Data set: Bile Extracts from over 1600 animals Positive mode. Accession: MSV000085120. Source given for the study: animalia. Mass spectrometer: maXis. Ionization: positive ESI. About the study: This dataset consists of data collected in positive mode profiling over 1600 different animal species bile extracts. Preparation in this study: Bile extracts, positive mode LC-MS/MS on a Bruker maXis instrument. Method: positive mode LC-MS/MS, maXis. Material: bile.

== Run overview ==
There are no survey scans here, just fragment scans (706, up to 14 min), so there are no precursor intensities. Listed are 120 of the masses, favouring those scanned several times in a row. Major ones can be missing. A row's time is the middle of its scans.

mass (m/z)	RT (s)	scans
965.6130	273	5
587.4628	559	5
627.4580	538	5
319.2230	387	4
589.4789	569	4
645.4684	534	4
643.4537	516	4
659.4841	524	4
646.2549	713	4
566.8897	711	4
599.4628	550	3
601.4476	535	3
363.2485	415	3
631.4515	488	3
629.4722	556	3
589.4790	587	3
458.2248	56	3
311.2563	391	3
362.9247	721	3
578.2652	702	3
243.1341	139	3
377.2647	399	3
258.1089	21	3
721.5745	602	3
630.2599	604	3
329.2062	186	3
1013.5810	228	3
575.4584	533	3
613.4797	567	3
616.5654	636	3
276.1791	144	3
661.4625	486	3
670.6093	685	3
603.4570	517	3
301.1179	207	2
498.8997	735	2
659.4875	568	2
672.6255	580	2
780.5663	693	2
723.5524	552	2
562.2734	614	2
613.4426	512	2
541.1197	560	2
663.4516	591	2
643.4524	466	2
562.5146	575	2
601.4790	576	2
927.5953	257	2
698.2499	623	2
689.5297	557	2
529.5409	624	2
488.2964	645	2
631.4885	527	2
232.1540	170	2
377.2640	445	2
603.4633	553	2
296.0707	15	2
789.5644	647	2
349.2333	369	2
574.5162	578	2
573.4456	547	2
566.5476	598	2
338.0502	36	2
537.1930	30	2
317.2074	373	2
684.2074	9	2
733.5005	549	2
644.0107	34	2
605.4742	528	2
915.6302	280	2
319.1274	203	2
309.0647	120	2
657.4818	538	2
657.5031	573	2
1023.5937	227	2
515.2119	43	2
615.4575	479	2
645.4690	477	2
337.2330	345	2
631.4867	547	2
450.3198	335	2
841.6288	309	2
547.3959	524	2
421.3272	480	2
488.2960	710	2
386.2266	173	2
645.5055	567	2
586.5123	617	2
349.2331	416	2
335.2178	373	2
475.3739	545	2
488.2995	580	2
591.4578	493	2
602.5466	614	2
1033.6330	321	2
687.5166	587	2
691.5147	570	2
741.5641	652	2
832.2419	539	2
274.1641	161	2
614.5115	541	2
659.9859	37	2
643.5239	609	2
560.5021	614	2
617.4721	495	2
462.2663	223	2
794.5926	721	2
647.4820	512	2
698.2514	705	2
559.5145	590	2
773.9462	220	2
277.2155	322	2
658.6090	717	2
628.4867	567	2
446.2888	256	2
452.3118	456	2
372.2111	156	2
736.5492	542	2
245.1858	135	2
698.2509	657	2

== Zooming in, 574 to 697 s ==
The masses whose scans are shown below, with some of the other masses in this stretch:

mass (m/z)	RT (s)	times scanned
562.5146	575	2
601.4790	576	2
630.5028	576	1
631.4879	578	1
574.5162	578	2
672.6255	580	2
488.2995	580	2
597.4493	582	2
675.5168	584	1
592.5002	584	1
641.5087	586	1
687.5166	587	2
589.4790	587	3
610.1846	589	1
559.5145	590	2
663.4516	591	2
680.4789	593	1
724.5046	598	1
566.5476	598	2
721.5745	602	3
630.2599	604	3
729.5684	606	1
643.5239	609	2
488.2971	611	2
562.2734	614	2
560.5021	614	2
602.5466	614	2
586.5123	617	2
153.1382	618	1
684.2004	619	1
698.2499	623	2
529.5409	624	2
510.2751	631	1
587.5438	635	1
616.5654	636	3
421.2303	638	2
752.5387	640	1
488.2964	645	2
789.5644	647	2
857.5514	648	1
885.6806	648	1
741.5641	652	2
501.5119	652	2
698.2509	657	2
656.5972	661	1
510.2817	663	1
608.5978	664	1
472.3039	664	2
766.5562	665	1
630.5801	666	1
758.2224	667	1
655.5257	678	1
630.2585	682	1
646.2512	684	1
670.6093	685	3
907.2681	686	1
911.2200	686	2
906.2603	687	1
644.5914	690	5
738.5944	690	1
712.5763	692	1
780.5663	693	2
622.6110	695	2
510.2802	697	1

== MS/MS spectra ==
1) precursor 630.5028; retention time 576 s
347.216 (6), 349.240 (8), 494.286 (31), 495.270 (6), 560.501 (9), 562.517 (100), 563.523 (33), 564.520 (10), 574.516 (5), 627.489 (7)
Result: Likely inorganic or metal-containing ion. (p = 0.80)

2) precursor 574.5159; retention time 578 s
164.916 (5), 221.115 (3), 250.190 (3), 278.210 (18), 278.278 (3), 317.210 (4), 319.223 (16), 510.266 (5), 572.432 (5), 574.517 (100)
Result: Ion formula C35H69NNaO3+; adduct and structure open. Another ion of the same compound would help confirm this.

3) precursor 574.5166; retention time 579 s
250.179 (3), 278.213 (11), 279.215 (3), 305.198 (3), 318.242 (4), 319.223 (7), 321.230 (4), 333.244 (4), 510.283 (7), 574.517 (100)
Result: Best ion formula, uncertain: C35H69NNaO3+. Another ion of the same compound would help confirm this.

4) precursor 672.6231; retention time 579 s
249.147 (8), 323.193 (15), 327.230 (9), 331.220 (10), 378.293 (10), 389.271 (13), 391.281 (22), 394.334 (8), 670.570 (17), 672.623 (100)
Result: Ion formula C42H83NNaO3+; adduct and structure open. Another ion of the same compound would help confirm this.

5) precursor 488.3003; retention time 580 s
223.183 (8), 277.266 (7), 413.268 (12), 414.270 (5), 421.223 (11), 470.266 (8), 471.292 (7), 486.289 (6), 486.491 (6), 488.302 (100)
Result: Best ion formula, uncertain: C26H43NNaO6+. A better scan would help confirm this.

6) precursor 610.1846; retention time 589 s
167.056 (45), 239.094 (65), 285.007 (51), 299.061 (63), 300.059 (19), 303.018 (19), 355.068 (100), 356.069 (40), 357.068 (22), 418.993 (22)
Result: Likely siloxane background ion. (p = 0.95)

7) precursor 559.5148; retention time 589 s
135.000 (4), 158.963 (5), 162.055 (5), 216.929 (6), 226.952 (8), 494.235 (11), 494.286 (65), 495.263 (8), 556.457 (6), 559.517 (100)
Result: Likely inorganic or metal-containing ion. A better scan would help confirm this. (p = 0.78)

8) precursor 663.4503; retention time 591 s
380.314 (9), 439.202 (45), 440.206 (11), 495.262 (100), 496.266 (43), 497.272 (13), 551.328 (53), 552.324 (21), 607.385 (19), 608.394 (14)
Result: Likely Tris(2,4-di-tert-butylphenyl)phosphate, CC(C)(C)c1ccc(OP(=O)(Oc2ccc(C(C)(C)C)cc2C(C)(C)C)Oc2ccc(C(C)(C)C)cc2C(C)(C)C)c(C(C)(C)C)c1 (C42H63O4P, [M+H]+). (p = 0.82).
Possible structures for C42H63O4P [M+H]+ (probability): Tris(2,4-di-tert-butylphenyl)phosphate, CC(C)(C)c1ccc(OP(=O)(Oc2ccc(C(C)(C)C)cc2C(C)(C)C)Oc2ccc(C(C)(C)C)cc2C(C)(C)C)c(C(C)(C)C)c1 (0.82); none of these (0.18)
Peak formulas, by exact mass: 551.328: C34H48O4P+; 495.262: C30H40O4P+; 439.202: C26H32O4P+

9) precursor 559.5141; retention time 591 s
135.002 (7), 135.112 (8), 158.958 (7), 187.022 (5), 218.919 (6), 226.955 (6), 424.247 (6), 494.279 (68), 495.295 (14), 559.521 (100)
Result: Ion formula C34H68N2NaO2+; adduct and structure open. Another ion of the same compound would help confirm this.

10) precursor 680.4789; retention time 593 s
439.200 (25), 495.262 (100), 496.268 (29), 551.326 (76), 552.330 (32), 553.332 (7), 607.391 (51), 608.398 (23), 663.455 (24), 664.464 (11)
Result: Elutes with scan 8, and together they fit one molecule, C42H63O4P, as [M+H]+ there and [M+NH4]+ here. Likely Tris(2,4-di-tert-butylphenyl)phosphate, CC(C)(C)c1ccc(OP(=O)(Oc2ccc(C(C)(C)C)cc2C(C)(C)C)Oc2ccc(C(C)(C)C)cc2C(C)(C)C)c(C(C)(C)C)c1 (C42H63O4P, [M+NH4]+). (p = 0.79).
Possible structures for C42H63O4P [M+NH4]+ (probability): Tris(2,4-di-tert-butylphenyl)phosphate, CC(C)(C)c1ccc(OP(=O)(Oc2ccc(C(C)(C)C)cc2C(C)(C)C)Oc2ccc(C(C)(C)C)cc2C(C)(C)C)c(C(C)(C)C)c1 (0.79); none of these (0.21)
Peak formulas, by exact mass: 663.455: C42H64O4P+ (loss of NH3); 607.391: C38H56O4P+ (loss of C4H11N); 551.326: C34H48O4P+; 495.262: C30H40O4P+; 439.200: C26H32O4P+

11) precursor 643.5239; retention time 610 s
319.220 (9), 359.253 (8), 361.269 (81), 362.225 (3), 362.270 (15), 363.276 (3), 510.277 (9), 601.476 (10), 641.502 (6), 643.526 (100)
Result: Mass differences fit C3H6 to 601.476. Formula candidates: C36H71N2O7+ 0.16. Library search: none.

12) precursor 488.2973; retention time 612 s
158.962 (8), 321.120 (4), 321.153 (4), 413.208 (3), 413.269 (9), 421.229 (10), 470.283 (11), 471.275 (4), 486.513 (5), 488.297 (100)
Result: Ion formula C26H43NNaO6+; adduct and structure open. A better scan would help confirm this.

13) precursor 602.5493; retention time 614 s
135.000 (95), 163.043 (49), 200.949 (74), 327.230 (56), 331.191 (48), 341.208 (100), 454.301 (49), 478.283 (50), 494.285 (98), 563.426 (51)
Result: Likely inorganic or metal-containing ion. A better scan would help confirm this. (p = 0.76)

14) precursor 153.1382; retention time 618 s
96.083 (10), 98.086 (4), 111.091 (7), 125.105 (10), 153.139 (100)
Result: Best ion formula, uncertain: C9H17N2+. A better scan would help confirm this.

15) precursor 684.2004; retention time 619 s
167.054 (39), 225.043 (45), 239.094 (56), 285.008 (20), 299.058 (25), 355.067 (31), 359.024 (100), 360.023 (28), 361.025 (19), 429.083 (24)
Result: Likely siloxane background ion. (p = 0.95)

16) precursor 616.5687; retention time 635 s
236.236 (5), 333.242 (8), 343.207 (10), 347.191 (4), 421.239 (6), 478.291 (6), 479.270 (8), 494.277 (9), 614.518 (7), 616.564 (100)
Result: Best ion formula, uncertain: C40H74NO3+. A better scan would help confirm this.

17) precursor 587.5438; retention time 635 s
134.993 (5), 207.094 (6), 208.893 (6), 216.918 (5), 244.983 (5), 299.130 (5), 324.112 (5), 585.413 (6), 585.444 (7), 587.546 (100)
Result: Likely inorganic or metal-containing ion. A better scan would help confirm this. (p = 0.78)

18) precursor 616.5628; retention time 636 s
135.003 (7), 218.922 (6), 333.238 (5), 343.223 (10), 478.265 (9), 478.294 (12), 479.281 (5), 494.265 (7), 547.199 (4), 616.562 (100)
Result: Best ion formula, uncertain: C40H74NO3+. A better scan would help confirm this.

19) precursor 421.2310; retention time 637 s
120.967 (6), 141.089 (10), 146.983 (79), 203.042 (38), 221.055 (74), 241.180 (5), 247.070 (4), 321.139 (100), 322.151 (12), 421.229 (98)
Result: Ion formula C18H39NaO7P+; adduct and structure open. (p = 1.00).
Peak formulas, by exact mass: 421.229: precursor; 247.070: C8H17NaO5P+; 241.180: C14H25O3+; 221.055: C6H15NaO5P+; 141.089: C6H14NaO2+; 120.967: C2H2O4P+

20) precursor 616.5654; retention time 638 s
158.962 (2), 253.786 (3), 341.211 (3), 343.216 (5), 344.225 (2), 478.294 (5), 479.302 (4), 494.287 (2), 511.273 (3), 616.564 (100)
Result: Best ion formula, uncertain: C40H74NO3+. A better scan would help confirm this.

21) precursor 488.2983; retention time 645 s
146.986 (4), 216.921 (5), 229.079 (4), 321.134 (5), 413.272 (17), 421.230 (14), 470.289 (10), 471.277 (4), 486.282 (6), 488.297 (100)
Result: Best ion formula, uncertain: C26H43NNaO6+. (p = 0.55).
Peak formulas, by exact mass: 488.297: precursor; 470.289: C26H41NNaO5+ (loss of H2O); 413.272: C26H37O4+; 321.134: C17H21O6+

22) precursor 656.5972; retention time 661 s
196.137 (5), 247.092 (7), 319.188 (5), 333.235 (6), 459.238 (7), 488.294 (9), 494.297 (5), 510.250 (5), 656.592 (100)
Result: Ion formula C41H79NNaO3+; adduct and structure open. Another ion of the same compound would help confirm this.

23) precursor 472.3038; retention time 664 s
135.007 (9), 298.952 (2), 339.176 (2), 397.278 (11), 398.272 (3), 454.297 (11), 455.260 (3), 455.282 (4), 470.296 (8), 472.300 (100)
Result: Likely glycodeoxycholic acid, CC(CCC(=O)NCC(=O)O)C1CCC2C3CCC4CC(O)CCC4(C)C3CC(O)C12C or a close isomer (C26H43NO5, [M+Na]+). (p = 0.74). Class: Steroids and steroid derivatives. A better scan would help confirm this.
Possible structures for C26H43NO5 [M+Na]+ (probability): glycodeoxycholic acid, CC(CCC(=O)NCC(=O)O)C1CCC2C3CCC4CC(O)CCC4(C)C3CC(O)C12C (0.08); Glycohyodeoxycholic acid, CC(CCC(=O)NCC(=O)O)C1CCC2C3CC(O)C4CC(O)CCC4(C)C3CCC12C (0.05); CC(CCC(=O)NCC(=O)O)C1CCC2C3C(O)CC4CCCCC4(C)C3CC(O)C12C (in silico) (0.04); none of these (0.83)
Peak formulas, by exact mass: 454.297: C26H41NNaO4+ (loss of H2O); 398.272: C25H36NO3+

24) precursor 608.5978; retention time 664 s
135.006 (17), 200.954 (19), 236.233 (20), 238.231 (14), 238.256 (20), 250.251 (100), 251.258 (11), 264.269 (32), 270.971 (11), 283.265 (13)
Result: Lipid: Cer 39:1;O2 (C39H77NO3, [M+H]+).
Peak formulas, by exact mass: 283.265: C18H35O2+; 264.269: C18H34N+; 250.251: C17H32N+

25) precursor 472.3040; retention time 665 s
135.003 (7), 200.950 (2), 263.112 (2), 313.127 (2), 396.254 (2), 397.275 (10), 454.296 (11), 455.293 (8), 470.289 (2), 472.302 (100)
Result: Likely glycodeoxycholic acid, CC(CCC(=O)NCC(=O)O)C1CCC2C3CCC4CC(O)CCC4(C)C3CC(O)C12C or a close isomer (C26H43NO5, [M+Na]+). (p = 0.77).
Possible structures for C26H43NO5 [M+Na]+ (probability): glycodeoxycholic acid, CC(CCC(=O)NCC(=O)O)C1CCC2C3CCC4CC(O)CCC4(C)C3CC(O)C12C (0.10); Glycohyodeoxycholic acid, CC(CCC(=O)NCC(=O)O)C1CCC2C3CC(O)C4CC(O)CCC4(C)C3CCC12C (0.06); CC(CCC(=O)NCC(=O)O)C1CCC2C3C(O)CC4CCCCC4(C)C3CC(O)C12C (in silico) (0.05); none of these (0.79)
Peak formulas, by exact mass: 472.302: precursor; 454.296: C26H41NNaO4+ (loss of H2O); 397.275: C26H37O3+

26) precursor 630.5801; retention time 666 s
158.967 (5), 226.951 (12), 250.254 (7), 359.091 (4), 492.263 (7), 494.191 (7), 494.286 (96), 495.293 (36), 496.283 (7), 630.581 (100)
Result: Elutes with scan 24, and together they fit one molecule, C39H77NO3, as [M+H]+ there and [M+Na]+ here. That would make the ion C39H77NNaO3+.

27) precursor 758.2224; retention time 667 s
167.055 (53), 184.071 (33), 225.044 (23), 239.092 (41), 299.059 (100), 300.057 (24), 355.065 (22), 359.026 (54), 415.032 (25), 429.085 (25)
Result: Likely siloxane background ion. (p = 0.95)

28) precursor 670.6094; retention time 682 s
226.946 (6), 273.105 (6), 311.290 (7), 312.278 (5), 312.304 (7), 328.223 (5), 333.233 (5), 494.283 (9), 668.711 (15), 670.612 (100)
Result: Best ion formula, uncertain: C44H80NO3+. A better scan would help confirm this.

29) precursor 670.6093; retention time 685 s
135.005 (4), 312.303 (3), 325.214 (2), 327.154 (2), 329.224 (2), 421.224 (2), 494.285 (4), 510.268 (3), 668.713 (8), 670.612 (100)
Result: Best ion formula, uncertain: C44H80NO3+. A better scan would help confirm this.

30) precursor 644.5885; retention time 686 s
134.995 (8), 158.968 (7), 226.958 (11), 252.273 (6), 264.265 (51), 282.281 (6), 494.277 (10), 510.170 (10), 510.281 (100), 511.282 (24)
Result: Best ion formula, uncertain: C40H79NNaO3+. A better scan would help confirm this. Much of the strong signal is not assigned to this ion.

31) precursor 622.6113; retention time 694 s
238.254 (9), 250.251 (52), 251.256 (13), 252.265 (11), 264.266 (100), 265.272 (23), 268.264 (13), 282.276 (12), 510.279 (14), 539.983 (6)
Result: Lipid: Cer 40:1;O2 (C40H79NO3, [M+H]+).
Peak formulas, by exact mass: 268.264: C17H34NO+; 264.266: C18H34N+; 250.251: C17H32N+; 238.254: C16H32N+

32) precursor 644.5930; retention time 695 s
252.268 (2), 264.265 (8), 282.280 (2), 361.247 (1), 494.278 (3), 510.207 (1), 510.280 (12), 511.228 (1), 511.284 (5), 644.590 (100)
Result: Comes out with scan 31, and the two masses fit one molecule, C40H79NO3, as [M+H]+ there and [M+Na]+ here. That would make the ion C40H79NNaO3+.

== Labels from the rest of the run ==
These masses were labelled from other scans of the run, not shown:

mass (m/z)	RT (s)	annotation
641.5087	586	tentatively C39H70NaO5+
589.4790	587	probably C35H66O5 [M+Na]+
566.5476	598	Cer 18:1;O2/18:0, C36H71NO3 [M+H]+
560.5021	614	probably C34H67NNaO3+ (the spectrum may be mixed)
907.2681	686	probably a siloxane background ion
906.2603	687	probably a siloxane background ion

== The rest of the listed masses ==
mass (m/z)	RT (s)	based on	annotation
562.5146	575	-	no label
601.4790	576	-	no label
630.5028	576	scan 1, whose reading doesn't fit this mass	no label
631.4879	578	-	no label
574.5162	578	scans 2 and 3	probably C35H69NNaO3+
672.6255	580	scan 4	probably C42H83NNaO3+
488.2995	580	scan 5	tentatively C26H43NNaO6+
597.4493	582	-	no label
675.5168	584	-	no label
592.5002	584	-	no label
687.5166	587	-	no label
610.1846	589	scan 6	probably a siloxane background ion
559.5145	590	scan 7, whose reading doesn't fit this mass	no label
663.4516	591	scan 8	likely Tris(2,4-di-tert-butylphenyl)phosphate, C42H63O4P [M+H]+, usually a lab contaminant
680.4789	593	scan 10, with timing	probably [M+NH4]+ of the molecule that gives 663.4516 (likely Tris(2,4-di-tert-butylphenyl)phosphate), usually a lab contaminant
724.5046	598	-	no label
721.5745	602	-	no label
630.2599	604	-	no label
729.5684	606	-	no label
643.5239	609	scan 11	no label
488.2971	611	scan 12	probably C26H43NNaO6+
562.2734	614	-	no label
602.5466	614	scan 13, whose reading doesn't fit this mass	no label
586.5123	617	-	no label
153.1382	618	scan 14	tentatively C9H17N2+
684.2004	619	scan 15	probably a siloxane background ion
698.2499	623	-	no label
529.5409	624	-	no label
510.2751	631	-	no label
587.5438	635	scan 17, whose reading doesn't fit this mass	no label
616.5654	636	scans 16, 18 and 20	tentatively C40H74NO3+
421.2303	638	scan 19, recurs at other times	C18H39NaO7P+ (perhaps background, or a peak's tail)
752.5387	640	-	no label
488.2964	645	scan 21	tentatively C26H43NNaO6+
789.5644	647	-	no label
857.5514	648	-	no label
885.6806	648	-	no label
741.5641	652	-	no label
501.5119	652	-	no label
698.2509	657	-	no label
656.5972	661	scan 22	probably C41H79NNaO3+
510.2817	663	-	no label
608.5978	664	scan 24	Cer 39:1;O2, C39H77NO3 [M+H]+
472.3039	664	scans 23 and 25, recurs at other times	likely glycodeoxycholic acid or an isomer, C26H43NO5 [M+Na]+ (perhaps background, or a peak's tail)
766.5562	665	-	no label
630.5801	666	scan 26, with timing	probably [M+Na]+ of the molecule that gives 608.5978 (Cer 39:1;O2)
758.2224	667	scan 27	probably a siloxane background ion
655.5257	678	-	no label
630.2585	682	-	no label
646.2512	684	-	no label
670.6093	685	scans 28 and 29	tentatively C44H80NO3+
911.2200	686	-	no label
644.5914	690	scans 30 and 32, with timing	probably [M+Na]+ of the molecule that gives 622.6110 (Cer 40:1;O2)
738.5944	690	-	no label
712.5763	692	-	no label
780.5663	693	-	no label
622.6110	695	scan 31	Cer 40:1;O2, C40H79NO3 [M+H]+
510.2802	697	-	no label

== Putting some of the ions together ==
- At 591 s, 2 masses probably come from one molecule, likely Tris(2,4-di-tert-butylphenyl)phosphate (C42H63O4P), usually a lab contaminant: 663.4516 [M+H]+ and 680.4789 [M+NH4]+.
- At 664 s, 2 masses probably come from one molecule, Cer 39:1;O2 (C39H77NO3): 608.5978 [M+H]+ and 630.5801 [M+Na]+.
- At 695 s, 2 masses probably come from one molecule, Cer 40:1;O2 (C40H79NO3): 622.6110 [M+H]+ and 644.5914 [M+Na]+.